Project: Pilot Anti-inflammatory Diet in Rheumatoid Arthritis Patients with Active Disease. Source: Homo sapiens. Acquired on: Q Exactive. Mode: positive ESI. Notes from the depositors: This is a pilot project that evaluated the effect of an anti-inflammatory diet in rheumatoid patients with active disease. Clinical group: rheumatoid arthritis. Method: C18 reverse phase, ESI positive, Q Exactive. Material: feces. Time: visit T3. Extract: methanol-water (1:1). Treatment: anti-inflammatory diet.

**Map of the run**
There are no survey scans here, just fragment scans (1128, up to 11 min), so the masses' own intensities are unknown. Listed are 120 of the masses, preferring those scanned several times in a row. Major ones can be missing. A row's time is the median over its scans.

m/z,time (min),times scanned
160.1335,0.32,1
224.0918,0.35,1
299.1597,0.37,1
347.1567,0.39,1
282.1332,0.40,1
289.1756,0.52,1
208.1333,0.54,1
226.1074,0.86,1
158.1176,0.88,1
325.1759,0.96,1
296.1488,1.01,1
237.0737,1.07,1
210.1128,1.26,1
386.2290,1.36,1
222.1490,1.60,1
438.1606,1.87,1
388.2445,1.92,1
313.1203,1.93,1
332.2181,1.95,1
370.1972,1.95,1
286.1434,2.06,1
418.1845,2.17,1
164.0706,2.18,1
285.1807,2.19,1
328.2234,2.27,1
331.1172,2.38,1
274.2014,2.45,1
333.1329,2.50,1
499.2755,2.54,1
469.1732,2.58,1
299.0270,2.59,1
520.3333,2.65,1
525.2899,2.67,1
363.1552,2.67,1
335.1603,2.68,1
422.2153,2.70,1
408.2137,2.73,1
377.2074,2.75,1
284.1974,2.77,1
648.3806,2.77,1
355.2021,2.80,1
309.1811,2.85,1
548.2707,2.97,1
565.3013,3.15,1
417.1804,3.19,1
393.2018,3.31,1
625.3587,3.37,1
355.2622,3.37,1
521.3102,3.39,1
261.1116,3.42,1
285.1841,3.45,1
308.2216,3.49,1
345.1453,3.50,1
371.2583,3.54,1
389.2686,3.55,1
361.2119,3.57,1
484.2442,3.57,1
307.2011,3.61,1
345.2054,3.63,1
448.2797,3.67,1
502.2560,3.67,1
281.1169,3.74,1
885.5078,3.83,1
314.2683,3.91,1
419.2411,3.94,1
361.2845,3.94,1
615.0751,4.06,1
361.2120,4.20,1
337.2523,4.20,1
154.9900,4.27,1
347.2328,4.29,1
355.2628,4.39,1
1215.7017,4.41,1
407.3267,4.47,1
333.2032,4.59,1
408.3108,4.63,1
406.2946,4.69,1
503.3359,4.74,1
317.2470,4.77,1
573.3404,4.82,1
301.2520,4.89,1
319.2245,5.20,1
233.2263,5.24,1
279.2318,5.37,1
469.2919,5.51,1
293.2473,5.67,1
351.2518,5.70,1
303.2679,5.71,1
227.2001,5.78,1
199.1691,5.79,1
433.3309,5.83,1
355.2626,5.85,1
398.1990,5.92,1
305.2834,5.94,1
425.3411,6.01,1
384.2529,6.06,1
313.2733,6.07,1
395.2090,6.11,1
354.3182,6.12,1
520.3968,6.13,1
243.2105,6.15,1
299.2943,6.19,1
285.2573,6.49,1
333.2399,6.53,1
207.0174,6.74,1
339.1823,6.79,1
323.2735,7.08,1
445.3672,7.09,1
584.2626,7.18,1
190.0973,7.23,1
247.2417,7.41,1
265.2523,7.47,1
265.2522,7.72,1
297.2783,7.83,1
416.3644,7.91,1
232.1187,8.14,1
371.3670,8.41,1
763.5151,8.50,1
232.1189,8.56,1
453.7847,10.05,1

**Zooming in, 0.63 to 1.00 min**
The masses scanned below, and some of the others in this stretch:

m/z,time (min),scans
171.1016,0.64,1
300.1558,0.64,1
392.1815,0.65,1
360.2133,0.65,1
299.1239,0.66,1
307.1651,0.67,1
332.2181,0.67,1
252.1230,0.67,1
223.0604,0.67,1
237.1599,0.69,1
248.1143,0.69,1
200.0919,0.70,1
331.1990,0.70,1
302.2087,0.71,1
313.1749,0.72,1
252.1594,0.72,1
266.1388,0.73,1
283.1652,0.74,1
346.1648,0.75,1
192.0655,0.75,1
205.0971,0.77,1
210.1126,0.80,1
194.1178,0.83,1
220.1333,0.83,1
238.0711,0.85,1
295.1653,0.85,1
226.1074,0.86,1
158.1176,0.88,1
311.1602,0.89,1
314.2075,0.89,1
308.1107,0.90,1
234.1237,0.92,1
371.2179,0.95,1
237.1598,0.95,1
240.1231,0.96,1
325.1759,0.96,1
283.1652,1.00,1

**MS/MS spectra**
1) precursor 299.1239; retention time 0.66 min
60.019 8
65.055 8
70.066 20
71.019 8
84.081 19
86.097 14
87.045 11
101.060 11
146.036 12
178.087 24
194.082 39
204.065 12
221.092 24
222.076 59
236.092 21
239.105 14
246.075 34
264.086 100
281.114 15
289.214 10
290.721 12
Composition C13H19N2O6+; not identified further. Confidence 0.94.
Peak assignments:
- 281.114: C13H17N2O5+ (H2O lost)
- 236.092: C12H14NO4+ (CH5NO2 lost)
- 222.076: C11H12NO4+ (C2H7NO2 lost)
- 221.092: C11H13N2O3+ (C2H6O3 lost)
- 204.065: C11H10NO3+
- 194.082: C10H12NO3+
- 178.087: C10H12NO2+
- 146.036: C9H6O2+•
- 101.060: C5H9O2+
- 87.045: C4H7O2+
- 86.097: C5H12N+
- 84.081: C5H10N+
- 70.066: C4H8N+

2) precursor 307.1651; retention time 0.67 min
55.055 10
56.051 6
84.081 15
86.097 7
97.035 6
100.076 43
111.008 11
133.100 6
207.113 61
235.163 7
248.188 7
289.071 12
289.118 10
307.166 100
Best ion formula, uncertain: C16H23N2O4+. This ion alone may not settle the call. Confidence 0.80.
Peak assignments:
- 307.166: C16H23N2O4+ precursor
- 207.113: C11H15N2O2+
- 111.008: C5H3O3+
- 100.076: C5H10NO+
- 86.097: C5H12N+
- 84.081: C5H10N+
- 55.055: C4H7+

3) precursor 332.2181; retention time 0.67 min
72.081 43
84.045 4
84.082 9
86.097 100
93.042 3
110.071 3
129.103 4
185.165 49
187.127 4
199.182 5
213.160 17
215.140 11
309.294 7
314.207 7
Ion C15H30N3O5+, likely [M+H]+ of C15H29N3O5; structure open. Confidence 0.97.
Peak assignments:
- 314.207: C15H28N3O4+ (H2O lost)
- 215.140: C10H19N2O3+
- 213.160: C11H21N2O2+
- 199.182: C11H23N2O+
- 185.165: C10H21N2O+
- 86.097: C5H12N+
- 84.082: C5H10N+
- 72.081: C4H10N+
Candidates for C15H29N3O5 [M+H]+, with the chance of each:
- Leu-Val-Thr, CC(C)CC(N)C(=O)NC(C(=O)NC(C(=O)O)C(C)O)C(C)C (9%)
- Ile-Val-Thr, CCC(C)C(N)C(=O)NC(C(=O)NC(C(=O)O)C(C)O)C(C)C (3%)
- other (88%)

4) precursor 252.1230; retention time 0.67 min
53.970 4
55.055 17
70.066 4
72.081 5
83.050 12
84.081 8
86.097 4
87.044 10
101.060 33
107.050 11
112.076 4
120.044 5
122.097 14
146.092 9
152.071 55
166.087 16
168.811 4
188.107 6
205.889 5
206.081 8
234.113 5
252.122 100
Losses from the precursor: C2H6O to 206.081, CH2O2 + H2O to 188.107. By mass alone: 166.087 C9H12NO2+, 152.071 C8H10NO2+, 146.092 C5H12N3O2+, 122.097 C8H12N+, 120.044 C7H6NO+, 112.076 C6H10NO+, 107.050 C7H7O+, 101.060 C5H9O2+, 87.044 C4H7O2+, 84.081 C5H10N+, 83.050 C5H7O+, 72.081 C4H10N+. No confident formula. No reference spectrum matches.

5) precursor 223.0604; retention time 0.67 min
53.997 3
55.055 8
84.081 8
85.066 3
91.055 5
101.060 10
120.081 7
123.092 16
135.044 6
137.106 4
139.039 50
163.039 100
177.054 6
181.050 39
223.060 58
Composition C11H11O5+; not identified further. Confidence 0.98.
Peak assignments:
- 223.060: C11H11O5+ precursor
- 181.050: C9H9O4+ (C2H2O lost)
- 177.054: C10H9O3+ (CH2O2 lost)
- 163.039: C9H7O3+ (C2H4O2 lost)
- 139.039: C7H7O3+ (C4H4O2 lost)
- 135.044: C8H7O2+ (C3H4O3 lost)
- 91.055: C7H7+
- 55.055: C4H7+

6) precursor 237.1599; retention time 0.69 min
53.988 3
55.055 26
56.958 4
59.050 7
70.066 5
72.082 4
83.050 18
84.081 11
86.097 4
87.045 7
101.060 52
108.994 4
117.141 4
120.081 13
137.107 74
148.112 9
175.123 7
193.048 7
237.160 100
Composition C13H21N2O2+; not identified further. Confidence 0.98.
Peak assignments:
- 237.160: C13H21N2O2+ precursor
- 175.123: C11H15N2+ (C2H6O2 lost)
- 148.112: C10H14N+ (C3H7NO2 lost)
- 137.107: C8H13N2+
- 120.081: C8H10N+
- 101.060: C5H9O2+
- 87.045: C4H7O2+
- 86.097: C5H12N+
- 84.081: C5H10N+
- 83.050: C5H7O+
- 72.082: C4H10N+
- 70.066: C4H8N+
- 59.050: C3H7O+
- 55.055: C4H7+

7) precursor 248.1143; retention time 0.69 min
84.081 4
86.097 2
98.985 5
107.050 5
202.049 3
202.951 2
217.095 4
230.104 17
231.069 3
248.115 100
Best ion formula, uncertain: C10H19N2O3S+. What was isolated is the M+1 isotope of that ion.

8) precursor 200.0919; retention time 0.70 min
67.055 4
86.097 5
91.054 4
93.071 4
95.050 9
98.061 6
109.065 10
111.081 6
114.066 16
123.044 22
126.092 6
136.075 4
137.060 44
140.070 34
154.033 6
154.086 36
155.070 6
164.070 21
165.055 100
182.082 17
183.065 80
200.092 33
Composition C9H14NO4+; not identified further. Confidence 0.99.
Peak assignments:
- 200.092: C9H14NO4+ precursor
- 183.065: C9H11O4+ (NH3 lost)
- 182.082: C9H12NO3+ (H2O lost)
- 165.055: C9H9O3+ (H2O + NH3 lost)
- 164.070: C9H10NO2+ (2 H2O lost)
- 155.070: C8H11O3+ (CH3NO lost)
- 154.086: C8H12NO2+ (CH2O2 lost)
- 140.070: C7H10NO2+ (C2H4O2 lost)
- 137.060: C8H9O2+ (CH5NO2 lost)
- 126.092: C7H12NO+ (C2H2O3 lost)
- 123.044: C7H7O2+ (C2H7NO2 lost)
- 111.081: C7H11O+ (C2H3NO3 lost)
- 109.065: C7H9O+ (C2H5NO3 lost)
- 98.061: C5H8NO+
- 95.050: C6H7O+
- 93.071: C7H9+
- 86.097: C5H12N+
- 67.055: C5H7+

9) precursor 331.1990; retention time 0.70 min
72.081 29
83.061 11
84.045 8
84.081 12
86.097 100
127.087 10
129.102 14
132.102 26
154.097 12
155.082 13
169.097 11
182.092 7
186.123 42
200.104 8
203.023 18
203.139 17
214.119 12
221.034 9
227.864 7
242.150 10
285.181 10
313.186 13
Tentatively Asn-Val-Val, CC(C)C(NC(=O)C(NC(=O)C(N)CC(N)=O)C(C)C)C(=O)O or a related isomer (C14H26N4O5, [M+H]+). Confidence 0.51.
Peak assignments:
- 242.150: C11H20N3O3+ (C3H7NO2 lost)
- 214.119: C9H16N3O3+
- 203.139: C9H19N2O3+
- 200.104: C8H14N3O3+
- 186.123: C8H16N3O2+
- 182.092: C8H12N3O2+
- 169.097: C8H13N2O2+
- 155.082: C7H11N2O2+
- 154.097: C7H12N3O+
- 132.102: C6H14NO2+
- 129.102: C6H13N2O+
- 127.087: C6H11N2O+
- 86.097: C5H12N+
- 84.081: C5H10N+
- 84.045: C4H6NO+
- 83.061: C4H7N2+
- 72.081: C4H10N+
Candidates for C14H26N4O5 [M+H]+, with the chance of each:
- Asn-Val-Val, CC(C)C(NC(=O)C(NC(=O)C(N)CC(N)=O)C(C)C)C(=O)O (35%)
- Gln-Ala-Leu, CC(C)CC(NC(=O)C(C)NC(=O)C(N)CCC(N)=O)C(=O)O (4%)
- other (61%)

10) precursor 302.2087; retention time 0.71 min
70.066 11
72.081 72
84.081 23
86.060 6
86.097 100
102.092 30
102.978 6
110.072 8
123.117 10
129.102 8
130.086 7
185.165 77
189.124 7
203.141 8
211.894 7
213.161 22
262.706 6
Tentatively Ile-Val-Ala, CCC(C)C(N)C(=O)NC(C(=O)NC(C)C(=O)O)C(C)C or a related isomer (C14H27N3O4, [M+H]+). Confidence 0.51.
Peak assignments:
- 213.161: C11H21N2O2+ (C3H7NO2 lost)
- 189.124: C8H17N2O3+
- 185.165: C10H21N2O+
- 130.086: C6H12NO2+
- 129.102: C6H13N2O+
- 123.117: C9H15+
- 110.072: C5H8N3+
- 102.092: C5H12NO+
- 86.097: C5H12N+
- 86.060: C4H8NO+
- 84.081: C5H10N+
- 72.081: C4H10N+
- 70.066: C4H8N+
Candidates for C14H27N3O4 [M+H]+, with the chance of each:
- Ile-Val-Ala, CCC(C)C(N)C(=O)NC(C(=O)NC(C)C(=O)O)C(C)C (24%)
- Val-Ile-Ala, CCC(C)C(NC(=O)C(N)C(C)C)C(=O)NC(C)C(=O)O (4%)
- Leu-Val-Ala, CC(C)CC(N)C(=O)NC(C(=O)NC(C)C(=O)O)C(C)C (3%)
- other (69%)

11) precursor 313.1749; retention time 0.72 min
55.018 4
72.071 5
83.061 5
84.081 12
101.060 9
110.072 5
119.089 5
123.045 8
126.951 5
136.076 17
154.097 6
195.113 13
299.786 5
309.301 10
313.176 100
Best ion formula, uncertain: C15H25N2O5+. This ion alone may not settle the call. Confidence 0.71.
Peak assignments:
- 313.176: C15H25N2O5+ precursor
- 195.113: C10H15N2O2+
- 136.076: C8H10NO+
- 123.045: C7H7O2+
- 101.060: C5H9O2+
- 84.081: C5H10N+
- 83.061: C4H7N2+
- 55.018: C3H3O+

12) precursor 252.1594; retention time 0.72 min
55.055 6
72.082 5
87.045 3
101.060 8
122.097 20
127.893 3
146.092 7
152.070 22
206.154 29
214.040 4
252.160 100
Composition C14H22NO3+; not identified further. Confidence 1.00.
Peak assignments:
- 252.160: C14H22NO3+ precursor
- 206.154: C13H20NO+ (CH2O2 lost)
- 152.070: C8H10NO2+
- 122.097: C8H12N+
- 101.060: C5H9O2+
- 87.045: C4H7O2+
- 72.082: C4H10N+
- 55.055: C4H7+

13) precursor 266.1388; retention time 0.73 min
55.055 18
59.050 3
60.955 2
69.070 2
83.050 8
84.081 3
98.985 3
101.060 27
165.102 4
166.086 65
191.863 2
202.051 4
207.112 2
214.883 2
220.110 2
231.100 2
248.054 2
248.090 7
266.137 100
Formula candidates: C14H20NO4+ 0.77. If C14H20NO4+: assigned product ions: 166.086 C9H12NO2+, 101.060 C5H9O2+, 84.081 C5H10N+, 83.050 C5H7O+, 59.050 C3H7O+, 55.055 C4H7+. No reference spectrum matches.

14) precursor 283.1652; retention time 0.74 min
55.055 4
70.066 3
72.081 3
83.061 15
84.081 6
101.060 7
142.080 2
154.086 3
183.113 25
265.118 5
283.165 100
Best ion formula, uncertain: C14H23N2O4+. Confidence 0.62.
Peak assignments:
- 283.165: C14H23N2O4+ precursor
- 183.113: C9H15N2O2+
- 154.086: C8H12NO2+
- 101.060: C5H9O2+
- 84.081: C5H10N+
- 83.061: C4H7N2+
- 72.081: C4H10N+
- 70.066: C4H8N+
- 55.055: C4H7+
Candidates for C14H23N2O4 [M]+, with the chance of each:
- Cc1n(CCCCC(=O)O)cc[n+]1CCCCC(=O)O (in silico) (16%)
- other (84%)

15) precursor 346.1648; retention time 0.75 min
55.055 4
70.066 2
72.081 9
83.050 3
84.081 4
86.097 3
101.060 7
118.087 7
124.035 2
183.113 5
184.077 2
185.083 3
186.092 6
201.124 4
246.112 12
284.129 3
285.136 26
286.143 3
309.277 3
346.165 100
By mass alone: 118.087 C5H12NO2+, 101.060 C5H9O2+, 86.097 C5H12N+, 84.081 C5H10N+, 72.081 C4H10N+. No confident formula. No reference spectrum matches.

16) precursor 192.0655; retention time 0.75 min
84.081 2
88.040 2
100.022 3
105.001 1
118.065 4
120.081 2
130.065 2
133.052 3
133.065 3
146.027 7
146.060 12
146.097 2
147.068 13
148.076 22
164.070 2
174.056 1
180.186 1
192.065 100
Composition C10H10NO3+; not identified further. Confidence 0.99.
Peak assignments:
- 192.065: C10H10NO3+ precursor
- 174.056: C10H8NO2+ (H2O lost)
- 164.070: C9H10NO2+ (CO lost)
- 148.076: C9H10NO+ (CO2 lost)
- 147.068: C9H9NO+•
- 146.060: C9H8NO+ (CH2O2 lost)
- 133.065: C9H9O+ (CHNO2 lost)
- 133.052: C8H7NO+•
- 130.065: C9H8N+ (CH2O3 lost)
- 120.081: C8H10N+ (C2O3 lost)
- 118.065: C8H8N+ (C2H2O3 lost)
- 88.040: C3H6NO2+

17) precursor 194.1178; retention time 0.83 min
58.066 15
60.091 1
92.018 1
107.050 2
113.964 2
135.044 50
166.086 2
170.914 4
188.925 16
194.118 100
[M]+ of C11H16NO2; best candidate, uncertain: (4-carboxyphenyl)methyl-trimethylazanium, C[N+](C)(C)Cc1ccc(C(=O)O)cc1. Confidence 0.67. Likely class: Benzene and substituted derivatives.
Peak assignments:
- 194.118: C11H16NO2+ precursor
- 166.086: C9H12NO2+ (C2H4 lost)
- 135.044: C8H7O2+ (C3H9N lost)
- 107.050: C7H7O+ (C4H9NO lost)
- 58.066: C3H8N+
Candidates for C11H16NO2 [M]+, with the chance of each:
- (4-carboxyphenyl)methyl-trimethylazanium, C[N+](C)(C)Cc1ccc(C(=O)O)cc1 (67%)
- (3-carboxyphenyl)methyl-trimethylazanium, C[N+](C)(C)Cc1cccc(C(=O)O)c1 (3%)
- other (30%)

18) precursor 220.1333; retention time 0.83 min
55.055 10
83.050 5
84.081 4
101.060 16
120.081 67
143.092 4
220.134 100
Best ion formula, uncertain: C13H18NO2+. Confidence 0.87.
Peak assignments:
- 220.134: C13H18NO2+ precursor
- 120.081: C8H10N+
- 101.060: C5H9O2+
- 84.081: C5H10N+
- 83.050: C5H7O+
- 55.055: C4H7+

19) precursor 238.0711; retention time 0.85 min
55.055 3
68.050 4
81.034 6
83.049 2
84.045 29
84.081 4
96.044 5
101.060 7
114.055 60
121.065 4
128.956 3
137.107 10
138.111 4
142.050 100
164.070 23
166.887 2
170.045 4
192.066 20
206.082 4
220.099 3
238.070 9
[M+H]+ of C11H11NO5; best candidate, uncertain: O=C(CN1C(=O)CCC1C(=O)O)c1ccco1. Confidence 0.68. Likely class: Carboxylic acids and derivatives.
Peak assignments:
- 238.070: C11H12NO5+ precursor
- 192.066: C10H10NO3+ (CH2O2 lost)
- 170.045: C7H8NO4+ (C4H4O lost)
- 164.070: C9H10NO2+ (C2H2O3 lost)
- 142.050: C6H8NO3+ (C5H4O2 lost)
- 114.055: C5H8NO2+
- 101.060: C5H9O2+
- 96.044: C5H6NO+
- 84.045: C4H6NO+
- 81.034: C5H5O+
Candidates for C11H11NO5 [M+H]+, with the chance of each:
- O=C(CN1C(=O)CCC1C(=O)O)c1ccco1 (68%)
- other (32%)

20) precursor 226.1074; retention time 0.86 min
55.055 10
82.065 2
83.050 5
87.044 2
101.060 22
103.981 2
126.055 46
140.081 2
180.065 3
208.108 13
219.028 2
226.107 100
Best ion formula, uncertain: C11H16NO4+. Confidence 0.63.
Peak assignments:
- 226.107: C11H16NO4+ precursor
- 180.065: C9H10NO3+ (C2H6O lost)
- 126.055: C6H8NO2+
- 101.060: C5H9O2+
- 87.044: C4H7O2+
- 83.050: C5H7O+
- 82.065: C5H8N+
- 55.055: C4H7+
Candidates for C11H15NO4 [M+H]+, with the chance of each:
- 5-(3-hydroxy-2-methyl-4-oxo-1-pyridinyl)pentanoic acid, Cc1c(O)c(=O)ccn1CCCCC(=O)O (28%)
- other (72%)

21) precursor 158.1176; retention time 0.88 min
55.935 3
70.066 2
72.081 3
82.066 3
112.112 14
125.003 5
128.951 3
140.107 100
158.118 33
Composition C8H16NO2+; not identified further. Confidence 1.00.
Peak assignments:
- 158.118: C8H16NO2+ precursor
- 140.107: C8H14NO+ (H2O lost)
- 112.112: C7H14N+ (CH2O2 lost)

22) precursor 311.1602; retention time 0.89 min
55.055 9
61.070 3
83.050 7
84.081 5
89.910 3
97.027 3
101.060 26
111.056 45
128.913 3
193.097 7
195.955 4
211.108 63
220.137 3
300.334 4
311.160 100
Best ion formula, uncertain: C15H23N2O5+. This scan alone may not settle the call. Confidence 0.74.
Peak assignments:
- 311.160: C15H23N2O5+ precursor
- 211.108: C10H15N2O3+
- 193.097: C10H13N2O2+
- 111.056: C5H7N2O+
- 101.060: C5H9O2+
- 84.081: C5H10N+
- 83.050: C5H7O+
- 55.055: C4H7+

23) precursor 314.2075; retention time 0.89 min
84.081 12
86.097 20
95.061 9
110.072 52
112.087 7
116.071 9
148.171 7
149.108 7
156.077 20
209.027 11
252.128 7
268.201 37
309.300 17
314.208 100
Composition C15H28N3O4+; not identified further. Confidence 0.99.
Peak assignments:
- 314.208: C15H28N3O4+ precursor
- 156.077: C6H10N3O2+
- 149.108: C9H13N2+
- 116.071: C5H10NO2+
- 112.087: C5H10N3+
- 110.072: C5H8N3+
- 95.061: C5H7N2+
- 86.097: C5H12N+
- 84.081: C5H10N+

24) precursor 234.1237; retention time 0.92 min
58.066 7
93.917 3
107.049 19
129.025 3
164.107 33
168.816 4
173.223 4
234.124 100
Ion C12H16N3O2+, likely [M+H]+ of C12H15N3O2; structure open. Confidence 0.72.
Peak assignments:
- 234.124: C12H16N3O2+ precursor
- 164.107: C10H14NO+ (C2H2N2O lost)
- 107.049: C7H7O+
- 58.066: C3H8N+
Candidates for C12H15N3O2 [M+H]+, with the chance of each:
- CC1(C)C(=O)NC(=N)N1Cc1cccc(O)c1 (5%)
- CN1C(N)=NC(=O)C1(C)Cc1ccc(O)cc1 (in silico) (5%)
- CC1(CCc2ccc(O)cc2)NC(=O)NC1=N (3%)
- other (87%)

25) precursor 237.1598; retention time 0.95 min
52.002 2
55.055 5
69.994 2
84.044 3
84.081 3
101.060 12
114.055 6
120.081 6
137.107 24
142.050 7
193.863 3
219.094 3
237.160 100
Best ion formula, uncertain: C13H21N2O2+. Confidence 0.82.
Peak assignments:
- 237.160: C13H21N2O2+ precursor
- 137.107: C8H13N2+
- 120.081: C8H10N+
- 114.055: C5H8NO2+
- 101.060: C5H9O2+
- 84.081: C5H10N+
- 84.044: C4H6NO+
- 55.055: C4H7+

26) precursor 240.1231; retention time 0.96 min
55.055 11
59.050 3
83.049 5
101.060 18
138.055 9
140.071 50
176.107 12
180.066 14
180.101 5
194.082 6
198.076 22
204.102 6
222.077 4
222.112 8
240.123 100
Ion C12H18NO4+, likely [M+H]+ of C12H17NO4; structure open. This scan alone may not settle the call. Confidence 0.75.
Peak assignments:
- 240.123: C12H18NO4+ precursor
- 204.102: C12H14NO2+ (2 H2O lost)
- 198.076: C9H12NO4+ (C3H6 lost)
- 194.082: C10H12NO3+ (C2H6O lost)
- 180.101: C10H14NO2+ (C2H4O2 lost)
- 180.066: C9H10NO3+ (C3H8O lost)
- 176.107: C11H14NO+ (CH2O2 + H2O lost)
- 140.071: C7H10NO2+
- 138.055: C7H8NO2+
- 101.060: C5H9O2+
- 83.049: C5H7O+
- 59.050: C3H7O+
- 55.055: C4H7+

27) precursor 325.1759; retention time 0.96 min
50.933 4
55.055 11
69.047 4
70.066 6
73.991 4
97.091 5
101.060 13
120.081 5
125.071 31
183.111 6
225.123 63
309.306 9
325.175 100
By mass alone: 125.071 C6H9N2O+, 120.081 C8H10N+, 101.060 C5H9O2+. Formula candidates: C16H25N2O5+ 0.41. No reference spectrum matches.

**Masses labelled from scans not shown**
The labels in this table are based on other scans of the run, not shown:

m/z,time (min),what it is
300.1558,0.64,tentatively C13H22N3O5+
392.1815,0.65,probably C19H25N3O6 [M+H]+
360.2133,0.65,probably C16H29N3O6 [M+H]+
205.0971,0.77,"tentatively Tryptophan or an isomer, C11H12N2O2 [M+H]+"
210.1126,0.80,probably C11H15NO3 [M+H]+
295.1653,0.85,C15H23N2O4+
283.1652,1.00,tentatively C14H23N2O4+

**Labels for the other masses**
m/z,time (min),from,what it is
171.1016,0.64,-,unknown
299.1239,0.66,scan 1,C13H19N2O6+
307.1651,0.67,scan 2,tentatively C16H23N2O4+
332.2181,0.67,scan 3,probably C15H29N3O5 [M+H]+
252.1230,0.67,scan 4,unknown
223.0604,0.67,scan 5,C11H11O5+
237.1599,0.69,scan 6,C13H21N2O2+
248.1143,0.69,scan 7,perhaps an isotope peak of C10H19N2O3S+
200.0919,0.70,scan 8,C9H14NO4+
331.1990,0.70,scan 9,"tentatively Asn-Val-Val or an isomer, C14H26N4O5 [M+H]+"
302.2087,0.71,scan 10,"tentatively Ile-Val-Ala or an isomer, C14H27N3O4 [M+H]+"
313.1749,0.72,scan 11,tentatively C15H25N2O5+
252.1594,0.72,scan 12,C14H22NO3+
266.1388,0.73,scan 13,unknown
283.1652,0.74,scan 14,tentatively C14H23N2O4+
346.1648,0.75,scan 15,unknown
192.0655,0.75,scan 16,C10H10NO3+
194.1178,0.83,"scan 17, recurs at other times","tentatively (4-carboxyphenyl)methyl-trimethylazanium, C11H16NO2 [M]+, usually a lab contaminant (perhaps background, or a peak's tail)"
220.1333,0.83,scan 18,tentatively C13H18NO2+
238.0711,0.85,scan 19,"tentatively O=C(CN1C(=O)CCC1C(=O)O)c1ccco1, C11H11NO5 [M+H]+"
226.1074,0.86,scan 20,tentatively C11H16NO4+
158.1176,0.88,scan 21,C8H16NO2+
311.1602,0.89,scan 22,tentatively C15H23N2O5+
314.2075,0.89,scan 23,C15H28N3O4+
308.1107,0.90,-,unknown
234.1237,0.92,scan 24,probably C12H15N3O2 [M+H]+
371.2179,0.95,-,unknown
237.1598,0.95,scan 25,tentatively C13H21N2O2+
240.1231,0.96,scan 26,probably C12H17NO4 [M+H]+
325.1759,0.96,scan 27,unknown